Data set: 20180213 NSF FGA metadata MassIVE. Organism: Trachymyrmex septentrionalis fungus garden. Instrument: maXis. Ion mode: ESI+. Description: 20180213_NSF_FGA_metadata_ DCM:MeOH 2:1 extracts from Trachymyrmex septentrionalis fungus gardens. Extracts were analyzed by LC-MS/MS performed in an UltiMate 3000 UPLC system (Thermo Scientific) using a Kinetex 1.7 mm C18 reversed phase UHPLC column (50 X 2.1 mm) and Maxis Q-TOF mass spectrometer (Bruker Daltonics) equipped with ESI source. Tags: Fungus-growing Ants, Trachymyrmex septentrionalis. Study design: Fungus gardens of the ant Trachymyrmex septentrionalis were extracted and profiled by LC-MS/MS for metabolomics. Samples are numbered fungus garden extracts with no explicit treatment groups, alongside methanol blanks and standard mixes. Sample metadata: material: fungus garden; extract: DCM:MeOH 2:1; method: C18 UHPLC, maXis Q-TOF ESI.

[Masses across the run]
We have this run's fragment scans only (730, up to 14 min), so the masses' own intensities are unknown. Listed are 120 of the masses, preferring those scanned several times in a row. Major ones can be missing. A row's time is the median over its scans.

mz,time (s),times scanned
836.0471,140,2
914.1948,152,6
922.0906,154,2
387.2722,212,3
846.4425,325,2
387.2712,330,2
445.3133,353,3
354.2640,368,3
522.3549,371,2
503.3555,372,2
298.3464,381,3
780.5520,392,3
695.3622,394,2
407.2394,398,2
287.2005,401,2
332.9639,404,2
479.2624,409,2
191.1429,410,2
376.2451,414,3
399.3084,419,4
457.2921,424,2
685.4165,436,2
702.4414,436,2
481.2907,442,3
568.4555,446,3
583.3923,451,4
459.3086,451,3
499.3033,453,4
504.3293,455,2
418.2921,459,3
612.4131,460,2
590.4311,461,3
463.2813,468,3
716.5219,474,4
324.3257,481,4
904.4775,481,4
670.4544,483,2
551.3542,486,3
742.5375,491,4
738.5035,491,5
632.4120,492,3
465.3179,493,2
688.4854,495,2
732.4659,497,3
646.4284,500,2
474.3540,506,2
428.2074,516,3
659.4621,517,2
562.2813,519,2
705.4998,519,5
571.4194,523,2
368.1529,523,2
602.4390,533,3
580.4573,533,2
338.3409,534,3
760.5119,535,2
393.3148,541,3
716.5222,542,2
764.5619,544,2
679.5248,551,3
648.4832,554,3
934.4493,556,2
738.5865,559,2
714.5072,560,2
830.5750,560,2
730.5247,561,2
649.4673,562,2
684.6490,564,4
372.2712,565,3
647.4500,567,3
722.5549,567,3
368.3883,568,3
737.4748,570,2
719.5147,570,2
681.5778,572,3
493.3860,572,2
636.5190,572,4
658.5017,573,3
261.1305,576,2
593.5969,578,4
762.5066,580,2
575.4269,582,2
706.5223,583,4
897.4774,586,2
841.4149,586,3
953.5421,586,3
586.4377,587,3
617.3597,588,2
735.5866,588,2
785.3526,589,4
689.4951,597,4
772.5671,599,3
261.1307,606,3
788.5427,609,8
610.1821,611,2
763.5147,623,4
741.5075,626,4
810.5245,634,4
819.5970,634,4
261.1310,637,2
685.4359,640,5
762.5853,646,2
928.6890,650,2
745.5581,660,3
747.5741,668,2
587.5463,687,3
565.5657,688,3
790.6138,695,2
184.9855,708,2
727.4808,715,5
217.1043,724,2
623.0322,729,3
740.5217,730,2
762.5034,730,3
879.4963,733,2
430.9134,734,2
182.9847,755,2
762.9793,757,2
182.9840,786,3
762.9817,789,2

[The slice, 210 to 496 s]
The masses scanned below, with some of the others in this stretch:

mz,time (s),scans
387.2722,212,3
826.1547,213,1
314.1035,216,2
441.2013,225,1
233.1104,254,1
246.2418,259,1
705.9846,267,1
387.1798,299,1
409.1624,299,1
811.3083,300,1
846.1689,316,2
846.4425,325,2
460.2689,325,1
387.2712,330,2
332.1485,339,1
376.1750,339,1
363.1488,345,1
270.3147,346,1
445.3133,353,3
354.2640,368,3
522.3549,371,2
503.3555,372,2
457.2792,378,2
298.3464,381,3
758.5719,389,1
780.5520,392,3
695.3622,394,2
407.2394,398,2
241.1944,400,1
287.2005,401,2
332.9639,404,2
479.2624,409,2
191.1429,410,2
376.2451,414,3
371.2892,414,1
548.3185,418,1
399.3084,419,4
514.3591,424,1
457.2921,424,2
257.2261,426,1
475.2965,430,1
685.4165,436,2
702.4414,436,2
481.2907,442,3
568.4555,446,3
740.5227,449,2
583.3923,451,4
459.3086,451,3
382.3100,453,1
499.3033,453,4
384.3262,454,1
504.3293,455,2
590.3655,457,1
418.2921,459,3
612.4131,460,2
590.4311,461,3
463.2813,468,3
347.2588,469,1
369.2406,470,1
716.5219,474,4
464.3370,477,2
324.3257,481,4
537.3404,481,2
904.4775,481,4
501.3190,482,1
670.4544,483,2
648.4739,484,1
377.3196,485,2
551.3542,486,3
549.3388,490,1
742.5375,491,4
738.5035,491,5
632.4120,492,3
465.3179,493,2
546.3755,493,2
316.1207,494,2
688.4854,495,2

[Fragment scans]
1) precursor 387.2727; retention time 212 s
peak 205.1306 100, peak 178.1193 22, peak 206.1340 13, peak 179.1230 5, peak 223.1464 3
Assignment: Composition C20H36N4NaO2+; not identified further. (p = 0.98).
Peaks: 178.1193 C9H17NNaO+; 205.1306 C10H18N2NaO+

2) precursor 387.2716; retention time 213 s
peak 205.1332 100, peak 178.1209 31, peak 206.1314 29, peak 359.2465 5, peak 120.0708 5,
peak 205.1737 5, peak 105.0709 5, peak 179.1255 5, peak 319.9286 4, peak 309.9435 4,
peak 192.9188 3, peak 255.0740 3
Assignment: Composition C20H36N4NaO2+; not identified further. (p = 0.98).
Peaks: 105.0709 C8H9+; 205.1332 C12H17N2O+

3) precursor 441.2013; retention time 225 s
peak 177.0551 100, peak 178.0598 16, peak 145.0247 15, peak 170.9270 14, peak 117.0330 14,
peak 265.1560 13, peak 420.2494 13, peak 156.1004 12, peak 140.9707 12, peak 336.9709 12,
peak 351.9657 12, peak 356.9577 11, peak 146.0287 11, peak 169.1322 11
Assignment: [M+H]+ of C24H28N2O6; best candidate, uncertain: Diferuloyl putrescine, COc1cc(C=CC(=O)NCCCCNC(=O)C=Cc2ccc(O)c(OC)c2)ccc1O. (p = 0.54).
Peaks: 117.0330 C8H5O+; 145.0247 C4H5N2O4+; 156.1004 C8H14NO2+; 169.1322 C9H17N2O+; 177.0551 C10H9O3+
Ranked candidates for C24H28N2O6 [M+H]+: Diferuloyl putrescine, COc1cc(C=CC(=O)NCCCCNC(=O)C=Cc2ccc(O)c(OC)c2)ccc1O 0.54; COc1ccc(C=CC(=O)NCCCCNC(=O)C=Cc2ccc(OC)c(O)c2)cc1O 0.03; something else 0.43

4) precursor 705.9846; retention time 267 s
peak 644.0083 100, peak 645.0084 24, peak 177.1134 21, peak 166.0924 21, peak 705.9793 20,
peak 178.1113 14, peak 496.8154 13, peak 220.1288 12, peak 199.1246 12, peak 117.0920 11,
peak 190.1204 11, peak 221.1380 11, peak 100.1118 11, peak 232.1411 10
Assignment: By mass alone: 117.0920 C6H13O2+, 100.1118 C6H14N+. No confident formula. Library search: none.

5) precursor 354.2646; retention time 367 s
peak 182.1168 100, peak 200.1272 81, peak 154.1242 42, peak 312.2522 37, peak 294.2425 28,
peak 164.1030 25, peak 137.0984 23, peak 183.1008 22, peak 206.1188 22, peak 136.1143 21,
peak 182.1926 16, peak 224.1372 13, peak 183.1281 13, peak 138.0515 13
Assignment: Composition C20H36NO4+; not identified further. (p = 0.91).
Peaks: 182.1168 C10H16NO2+; 183.1008 C10H15O3+; 200.1272 C10H18NO3+; 294.2425 C18H32NO2+; 312.2522 C18H34NO3+

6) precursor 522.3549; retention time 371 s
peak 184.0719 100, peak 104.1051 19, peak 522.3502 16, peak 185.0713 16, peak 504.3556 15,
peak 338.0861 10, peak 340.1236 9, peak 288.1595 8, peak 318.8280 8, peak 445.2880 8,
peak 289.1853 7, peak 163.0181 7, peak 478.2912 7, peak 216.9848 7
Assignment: Composition C26H53NO7P+; not identified further. (p = 0.99). Class: Glycerophospholipids.
Peaks: 184.0719 C5H15NO4P+; 478.2912 C23H45NO7P+; 522.3502 precursor

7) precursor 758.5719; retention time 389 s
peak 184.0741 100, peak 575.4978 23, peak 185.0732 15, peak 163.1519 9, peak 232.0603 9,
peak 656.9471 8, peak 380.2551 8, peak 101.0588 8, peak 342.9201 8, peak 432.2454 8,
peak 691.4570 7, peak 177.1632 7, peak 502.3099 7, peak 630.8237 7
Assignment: [M+H]+ of PC 34:2, C42H80NO8P (rule-based lipid annotation).
Peaks: 101.0588 C5H9O2+; 177.1632 C13H21+; 232.0603 C12H10NO4+

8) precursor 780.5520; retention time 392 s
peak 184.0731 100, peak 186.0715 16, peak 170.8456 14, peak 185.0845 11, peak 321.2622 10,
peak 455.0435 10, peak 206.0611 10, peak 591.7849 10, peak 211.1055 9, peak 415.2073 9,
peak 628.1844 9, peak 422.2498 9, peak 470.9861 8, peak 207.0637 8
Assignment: Elutes with scan 7, and the two masses fit one molecule, C42H80NO8P, as [M+H]+ there and [M+Na]+ here. Without that clue: PC 36:5, C44H78NO8P, [M+H]+; phosphatidylcholine by its class-specific fragments.
Peaks: 184.0731 C5H15NO4P+; 206.0611 C14H8NO+; 207.0637 C11H11O4+; 321.2622 C17H37O5+

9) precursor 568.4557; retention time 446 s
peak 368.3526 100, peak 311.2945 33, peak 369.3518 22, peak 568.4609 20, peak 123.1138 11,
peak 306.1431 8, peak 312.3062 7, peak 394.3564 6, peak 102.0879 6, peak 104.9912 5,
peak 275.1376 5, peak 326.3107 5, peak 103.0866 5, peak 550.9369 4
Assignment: Tentative composition C33H62NO6+. A better scan would help confirm this. (p = 0.74).
Peaks: 311.2945 C20H39O2+; 368.3526 C23H46NO2+; 568.4609 precursor

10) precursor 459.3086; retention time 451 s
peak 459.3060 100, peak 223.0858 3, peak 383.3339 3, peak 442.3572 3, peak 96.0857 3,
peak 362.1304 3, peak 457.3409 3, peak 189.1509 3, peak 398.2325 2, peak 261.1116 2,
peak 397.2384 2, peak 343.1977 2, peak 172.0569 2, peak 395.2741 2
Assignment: Tentative composition C28H43O5+. A better scan would help confirm this.

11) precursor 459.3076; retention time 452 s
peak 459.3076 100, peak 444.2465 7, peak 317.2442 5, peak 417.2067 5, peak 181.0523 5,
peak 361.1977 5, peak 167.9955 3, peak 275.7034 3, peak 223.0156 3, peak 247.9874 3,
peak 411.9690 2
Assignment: Tentative composition C28H43O5+. A better scan would help confirm this.

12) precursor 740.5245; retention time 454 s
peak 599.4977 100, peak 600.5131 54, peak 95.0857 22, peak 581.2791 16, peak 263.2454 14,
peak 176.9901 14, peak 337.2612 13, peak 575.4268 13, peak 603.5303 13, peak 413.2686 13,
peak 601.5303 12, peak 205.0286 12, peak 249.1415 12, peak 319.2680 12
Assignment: Composition C41H75NO8P+; not identified further. (p = 0.98).
Peaks: 95.0857 C7H11+; 600.5131 C35H71NO4P+; 603.5303 C39H71O4+

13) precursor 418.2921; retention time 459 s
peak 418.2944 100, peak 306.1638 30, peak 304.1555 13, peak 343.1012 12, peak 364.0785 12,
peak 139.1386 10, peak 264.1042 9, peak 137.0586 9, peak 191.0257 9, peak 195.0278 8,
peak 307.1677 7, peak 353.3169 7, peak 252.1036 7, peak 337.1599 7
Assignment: Tentative composition C23H41NNaO4+. This ion alone may not settle the call.

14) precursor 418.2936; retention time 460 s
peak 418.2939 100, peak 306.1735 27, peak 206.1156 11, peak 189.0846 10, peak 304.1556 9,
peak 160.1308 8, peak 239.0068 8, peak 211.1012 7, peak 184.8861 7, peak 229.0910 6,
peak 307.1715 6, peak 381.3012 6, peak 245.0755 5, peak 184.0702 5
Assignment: Tentative composition C23H41NNaO4+. This ion alone may not settle the call.

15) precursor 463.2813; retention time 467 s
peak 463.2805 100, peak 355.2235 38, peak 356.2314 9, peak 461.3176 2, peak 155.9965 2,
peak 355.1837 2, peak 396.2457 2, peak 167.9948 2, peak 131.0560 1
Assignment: Likely formula C28H40O4 ([M+Na]+, ion C28H40NaO4+). (p = 0.73).
Ranked candidates for C28H40O4 [M+Na]+: Jiangxienone, CC(C)C(C)C=CC(C)C1CCC2C(=CC(=O)OC3(C)CCC=CC3=O)C(=O)CCC21C 0.48; something else 0.52

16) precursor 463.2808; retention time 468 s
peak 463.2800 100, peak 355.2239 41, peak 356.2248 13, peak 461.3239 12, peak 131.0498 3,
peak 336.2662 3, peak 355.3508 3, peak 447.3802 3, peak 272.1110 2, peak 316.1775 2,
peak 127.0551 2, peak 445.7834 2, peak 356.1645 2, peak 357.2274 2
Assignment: Likely formula C28H40O4 ([M+Na]+, ion C28H40NaO4+). This ion alone may not settle the call. (p = 0.80).
Peaks: 127.0551 C10H7+; 131.0498 C9H7O+; 463.2800 precursor

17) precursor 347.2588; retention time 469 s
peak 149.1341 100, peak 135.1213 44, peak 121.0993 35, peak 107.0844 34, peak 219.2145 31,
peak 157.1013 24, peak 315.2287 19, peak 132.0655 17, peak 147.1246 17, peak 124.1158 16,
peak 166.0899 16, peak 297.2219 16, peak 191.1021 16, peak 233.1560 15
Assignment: Tentative composition C22H35O3+. A better scan would help confirm this. Much of the strong signal is not assigned to this ion.

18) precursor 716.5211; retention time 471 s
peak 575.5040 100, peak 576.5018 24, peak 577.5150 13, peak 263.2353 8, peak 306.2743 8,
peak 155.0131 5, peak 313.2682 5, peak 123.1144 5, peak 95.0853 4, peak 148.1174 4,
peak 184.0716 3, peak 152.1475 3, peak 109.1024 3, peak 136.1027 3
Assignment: Lipid: PE 34:2 (C39H74NO8P, [M+H]+). Sum composition; the individual chains are not resolved.
Peaks: 95.0853 C7H11+; 263.2353 C18H31O+; 575.5040 C37H67O4+; 577.5150 C37H69O4+

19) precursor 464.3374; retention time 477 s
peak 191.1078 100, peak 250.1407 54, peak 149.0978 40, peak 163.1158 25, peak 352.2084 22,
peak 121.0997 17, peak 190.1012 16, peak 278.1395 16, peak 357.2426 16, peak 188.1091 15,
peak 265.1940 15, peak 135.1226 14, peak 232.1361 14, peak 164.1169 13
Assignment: Tentative composition C27H46NO5+. A better scan would help confirm this. Much of the strong signal is not assigned to this ion.

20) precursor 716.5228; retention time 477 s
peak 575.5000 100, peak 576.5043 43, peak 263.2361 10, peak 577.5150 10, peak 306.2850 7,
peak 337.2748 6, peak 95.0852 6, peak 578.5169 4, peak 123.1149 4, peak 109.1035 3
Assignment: [M+H]+ of PE 34:2, C39H74NO8P (rule-based lipid annotation).
Peaks: 95.0852 C7H11+; 263.2361 C18H31O+; 337.2748 C21H37O3+; 575.5000 C37H67O4+; 577.5150 C37H69O4+

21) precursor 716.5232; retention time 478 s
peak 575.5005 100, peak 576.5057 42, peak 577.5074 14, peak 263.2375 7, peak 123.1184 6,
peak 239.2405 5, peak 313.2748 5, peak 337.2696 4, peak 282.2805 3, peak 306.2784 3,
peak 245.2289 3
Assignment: phosphatidylethanolamine; PE 34:2; C39H74NO8P; [M+H]+.
Peaks: 263.2375 C18H31O+; 313.2748 C19H37O3+; 575.5005 C37H67O4+

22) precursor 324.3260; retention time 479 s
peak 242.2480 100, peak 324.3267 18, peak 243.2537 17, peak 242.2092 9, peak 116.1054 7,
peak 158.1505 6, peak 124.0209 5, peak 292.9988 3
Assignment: Likely formula C21H41NO ([M+H]+, ion C21H42NO+). (p = 0.97).
Peaks: 116.1054 C6H14NO+; 242.2480 C15H32NO+; 324.3267 precursor
Ranked candidates for C21H41NO [M+H]+: CCCCCCCCCCCCCCC(=O)NC1CCCCC1 (in silico) 0.23; something else 0.77

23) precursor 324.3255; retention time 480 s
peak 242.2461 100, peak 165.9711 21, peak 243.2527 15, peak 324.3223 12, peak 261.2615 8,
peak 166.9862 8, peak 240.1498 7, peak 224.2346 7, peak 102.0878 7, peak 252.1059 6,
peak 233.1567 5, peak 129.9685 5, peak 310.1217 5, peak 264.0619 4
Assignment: Likely formula C21H41NO ([M+H]+, ion C21H42NO+). A better scan would help confirm this. (p = 0.83).
Peaks: 242.2461 C15H32NO+; 324.3223 precursor

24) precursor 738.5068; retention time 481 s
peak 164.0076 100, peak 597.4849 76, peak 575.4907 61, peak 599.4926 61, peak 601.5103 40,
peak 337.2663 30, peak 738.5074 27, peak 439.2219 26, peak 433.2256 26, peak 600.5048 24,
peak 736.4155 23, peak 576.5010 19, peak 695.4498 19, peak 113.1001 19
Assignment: Likely the lipid PE 34:2 (C39H74NO8P, [M+Na]+). This ion alone may not settle the call. (p = 0.77).
Peaks: 164.0076 C2H8NNaO4P+; 439.2219 C21H37NaO6P+; 738.5074 precursor

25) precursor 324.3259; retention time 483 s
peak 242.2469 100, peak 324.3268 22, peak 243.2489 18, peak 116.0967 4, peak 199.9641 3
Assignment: Likely formula C21H41NO ([M+H]+, ion C21H42NO+). A better scan would help confirm this. (p = 0.83).
Peaks: 242.2469 C15H32NO+; 324.3268 precursor

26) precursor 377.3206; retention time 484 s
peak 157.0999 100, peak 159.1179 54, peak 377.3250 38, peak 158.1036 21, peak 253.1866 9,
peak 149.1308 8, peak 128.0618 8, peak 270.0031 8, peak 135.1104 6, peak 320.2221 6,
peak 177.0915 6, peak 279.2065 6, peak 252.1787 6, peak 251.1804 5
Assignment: Composition C28H41+; not identified further. A better scan would help confirm this. (p = 0.90).
Peaks: 157.0999 C12H13+; 251.1804 C19H23+

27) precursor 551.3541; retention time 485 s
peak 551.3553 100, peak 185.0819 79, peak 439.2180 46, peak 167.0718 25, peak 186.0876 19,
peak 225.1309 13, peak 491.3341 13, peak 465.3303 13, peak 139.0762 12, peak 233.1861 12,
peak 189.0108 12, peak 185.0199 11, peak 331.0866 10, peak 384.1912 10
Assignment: Tentative composition C29H52NaO8+. A better scan would help confirm this.

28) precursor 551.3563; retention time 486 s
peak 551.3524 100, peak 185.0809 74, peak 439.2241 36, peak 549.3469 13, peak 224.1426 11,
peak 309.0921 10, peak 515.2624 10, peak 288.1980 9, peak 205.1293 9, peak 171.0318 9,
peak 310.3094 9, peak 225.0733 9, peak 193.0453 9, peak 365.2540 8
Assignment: Likely formula C29H52O8 ([M+Na]+, ion C29H52NaO8+). A better scan would help confirm this. (p = 0.73).
Peaks: 185.0809 C9H13O4+; 193.0453 C8H10NaO4+; 225.0733 C9H14NaO5+; 309.0921 C13H18NaO7+; 365.2540 C18H37O7+; 551.3524 precursor

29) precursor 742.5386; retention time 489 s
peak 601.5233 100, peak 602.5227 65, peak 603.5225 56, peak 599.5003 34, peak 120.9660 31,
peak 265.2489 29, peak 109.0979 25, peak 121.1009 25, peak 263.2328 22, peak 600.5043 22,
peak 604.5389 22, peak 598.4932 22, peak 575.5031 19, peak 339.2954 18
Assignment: Lipid: PE 36:3 (C41H76NO8P, [M+H]+).
Peaks: 121.1009 C9H13+; 575.5031 C37H67O4+; 598.4932 C35H69NO4P+; 599.5003 C39H67O4+; 602.5227 C35H73NO4P+

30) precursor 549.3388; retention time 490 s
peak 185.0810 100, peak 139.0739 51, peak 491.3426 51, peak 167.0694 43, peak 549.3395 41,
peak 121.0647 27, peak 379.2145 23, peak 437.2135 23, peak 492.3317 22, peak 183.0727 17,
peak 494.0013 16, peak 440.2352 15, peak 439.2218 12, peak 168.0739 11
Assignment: No confident formula. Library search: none.

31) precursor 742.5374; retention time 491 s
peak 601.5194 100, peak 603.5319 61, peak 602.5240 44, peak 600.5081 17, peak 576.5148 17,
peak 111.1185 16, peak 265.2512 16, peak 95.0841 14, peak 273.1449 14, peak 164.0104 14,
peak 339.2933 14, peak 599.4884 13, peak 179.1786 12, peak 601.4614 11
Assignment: phosphatidylethanolamine; PE 36:3; C41H76NO8P; [M+H]+.
Peaks: 95.0841 C7H11+; 164.0104 C4H7NO4P+; 179.1786 C13H23+; 265.2512 C18H33O+; 273.1449 C10H26O6P+; 600.5081 C35H71NO4P+; 601.5194 C39H69O4+; 603.5319 C39H71O4+

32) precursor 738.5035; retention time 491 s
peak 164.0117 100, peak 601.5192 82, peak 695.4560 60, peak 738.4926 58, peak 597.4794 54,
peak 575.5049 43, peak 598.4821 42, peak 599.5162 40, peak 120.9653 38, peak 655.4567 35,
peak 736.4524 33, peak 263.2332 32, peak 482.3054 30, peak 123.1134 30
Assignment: Tentative composition C39H74NNaO8P+. (p = 0.58).
Peaks: 263.2332 C16H32NaO+; 575.5049 C37H67O4+; 695.4560 C37H69NaO8P+

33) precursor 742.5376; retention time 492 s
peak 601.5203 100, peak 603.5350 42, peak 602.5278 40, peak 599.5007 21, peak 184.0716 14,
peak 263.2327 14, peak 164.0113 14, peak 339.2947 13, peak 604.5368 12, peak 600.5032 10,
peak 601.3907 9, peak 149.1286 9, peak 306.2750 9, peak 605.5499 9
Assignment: Composition C41H77NO8P+; not identified further. (p = 0.99).
Peaks: 164.0113 C4H7NO4P+; 184.0716 C5H15NO4P+; 599.5007 C39H67O4+; 601.5203 C39H69O4+; 602.5278 C35H73NO4P+; 603.5350 C39H71O4+; 605.5499 C39H73O4+

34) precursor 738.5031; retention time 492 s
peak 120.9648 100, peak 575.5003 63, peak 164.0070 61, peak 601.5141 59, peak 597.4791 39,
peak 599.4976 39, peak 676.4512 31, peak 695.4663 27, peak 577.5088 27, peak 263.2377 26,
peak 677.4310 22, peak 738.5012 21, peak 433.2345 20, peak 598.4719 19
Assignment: Tentative composition C39H74NNaO8P+. (p = 0.60).
Peaks: 164.0070 C2H8NNaO4P+; 263.2377 C18H31O+; 599.4976 C37H68NaO4+; 601.5141 C37H70NaO4+; 695.4663 C37H69NaO8P+; 738.5012 precursor

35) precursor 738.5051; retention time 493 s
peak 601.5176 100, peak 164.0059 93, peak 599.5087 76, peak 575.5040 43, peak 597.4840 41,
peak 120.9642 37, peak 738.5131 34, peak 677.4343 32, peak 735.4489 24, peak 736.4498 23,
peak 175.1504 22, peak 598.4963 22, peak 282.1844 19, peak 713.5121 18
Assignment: [M+H]+ of PE 36:5, C41H72NO8P (rule-based lipid annotation).
Peaks: 575.5040 C37H67O4+; 598.4963 C35H69NO4P+; 601.5176 C39H69O4+; 738.5131 precursor

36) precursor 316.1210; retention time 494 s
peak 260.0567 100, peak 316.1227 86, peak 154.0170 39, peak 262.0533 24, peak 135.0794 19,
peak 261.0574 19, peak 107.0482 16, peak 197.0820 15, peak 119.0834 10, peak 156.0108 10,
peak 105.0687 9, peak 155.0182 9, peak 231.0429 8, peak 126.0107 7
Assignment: [M+H]+ of C17H18ClN3O, probably Bumetrizole, Cc1cc(-n2nc3ccc(Cl)cc3n2)c(O)c(C(C)(C)C)c1. (p = 0.83).
Peaks: 105.0687 C8H9+; 107.0482 C7H7O+; 126.0107 C6H5ClN+; 135.0794 C9H11O+; 154.0170 C6H5ClN3+ from *n1nc2ccc(Cl)cc2n1; 197.0820 C10H14ClN2+; 260.0567 C13H11ClN3O+ from *c1cc(C)cc(-n2nc3ccc(Cl)cc3n2)c1O; 316.1227 precursor
Ranked candidates for C17H18ClN3O [M+H]+: Bumetrizole, Cc1cc(-n2nc3ccc(Cl)cc3n2)c(O)c(C(C)(C)C)c1 0.83; something else 0.17

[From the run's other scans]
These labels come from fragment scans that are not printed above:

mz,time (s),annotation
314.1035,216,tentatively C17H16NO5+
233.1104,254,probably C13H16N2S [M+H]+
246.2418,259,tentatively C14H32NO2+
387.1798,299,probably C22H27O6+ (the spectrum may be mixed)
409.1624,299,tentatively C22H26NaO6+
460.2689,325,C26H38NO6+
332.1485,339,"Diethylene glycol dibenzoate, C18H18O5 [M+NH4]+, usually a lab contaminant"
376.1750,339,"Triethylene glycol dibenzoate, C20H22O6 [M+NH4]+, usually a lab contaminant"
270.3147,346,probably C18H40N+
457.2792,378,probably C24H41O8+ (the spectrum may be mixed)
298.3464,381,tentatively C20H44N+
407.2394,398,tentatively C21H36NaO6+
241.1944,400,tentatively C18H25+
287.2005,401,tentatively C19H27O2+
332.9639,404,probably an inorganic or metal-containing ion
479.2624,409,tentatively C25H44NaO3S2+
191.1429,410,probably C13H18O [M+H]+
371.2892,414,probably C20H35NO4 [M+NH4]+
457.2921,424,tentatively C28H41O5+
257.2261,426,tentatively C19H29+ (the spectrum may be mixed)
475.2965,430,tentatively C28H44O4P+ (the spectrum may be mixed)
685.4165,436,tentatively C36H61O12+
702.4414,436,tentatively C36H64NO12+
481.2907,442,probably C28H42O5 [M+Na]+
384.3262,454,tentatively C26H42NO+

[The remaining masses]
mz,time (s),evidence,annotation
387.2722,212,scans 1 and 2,C20H36N4NaO2+
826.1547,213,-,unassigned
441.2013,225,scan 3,"tentatively Diferuloyl putrescine, C24H28N2O6 [M+H]+"
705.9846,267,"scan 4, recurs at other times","unassigned (perhaps background, or a peak's tail)"
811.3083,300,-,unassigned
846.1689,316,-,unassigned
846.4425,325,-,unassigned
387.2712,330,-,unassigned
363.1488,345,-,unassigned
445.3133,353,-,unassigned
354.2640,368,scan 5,C20H36NO4+
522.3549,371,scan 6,C26H53NO7P+
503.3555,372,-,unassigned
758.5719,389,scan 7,"PC 34:2, C42H80NO8P [M+H]+"
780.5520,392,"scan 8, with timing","PC 36:5, C44H78NO8P [M+H]+, though it may just be [M+Na]+ of the molecule that gives 758.5719 (PC 34:2)"
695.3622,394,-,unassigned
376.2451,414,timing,probably [M+Na]+ of the molecule that gives 371.2892 (C20H35NO4)
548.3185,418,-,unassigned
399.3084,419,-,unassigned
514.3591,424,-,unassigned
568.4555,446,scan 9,tentatively C33H62NO6+
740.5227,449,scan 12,C41H75NO8P+
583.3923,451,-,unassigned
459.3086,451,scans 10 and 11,tentatively C28H43O5+
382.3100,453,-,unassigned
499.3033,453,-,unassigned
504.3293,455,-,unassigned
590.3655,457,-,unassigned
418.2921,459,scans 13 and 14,tentatively C23H41NNaO4+
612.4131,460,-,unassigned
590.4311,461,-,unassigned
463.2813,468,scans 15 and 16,probably C28H40O4 [M+Na]+
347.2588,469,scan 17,tentatively C22H35O3+ (the spectrum may be mixed)
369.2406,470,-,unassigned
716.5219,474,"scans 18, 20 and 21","PE 34:2, C39H74NO8P [M+H]+"
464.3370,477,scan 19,tentatively C27H46NO5+ (the spectrum may be mixed)
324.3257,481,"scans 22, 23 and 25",probably C21H41NO [M+H]+
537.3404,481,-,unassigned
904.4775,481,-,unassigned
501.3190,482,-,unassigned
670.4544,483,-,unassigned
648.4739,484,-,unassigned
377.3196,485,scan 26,probably C28H41+
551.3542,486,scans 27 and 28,probably C29H52O8 [M+Na]+
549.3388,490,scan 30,unassigned
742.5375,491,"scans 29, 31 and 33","PE 36:3, C41H76NO8P [M+H]+"
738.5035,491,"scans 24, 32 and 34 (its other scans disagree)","likely PE 34:2, C39H74NO8P [M+Na]+"
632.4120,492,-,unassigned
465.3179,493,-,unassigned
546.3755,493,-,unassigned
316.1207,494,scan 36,"likely Bumetrizole, C17H18ClN3O [M+H]+, usually a lab contaminant"
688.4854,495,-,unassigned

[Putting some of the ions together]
- At 414 s, 2 masses probably come from one molecule, C20H35NO4: 371.2892 [M+NH4]+ and 376.2451 [M+Na]+.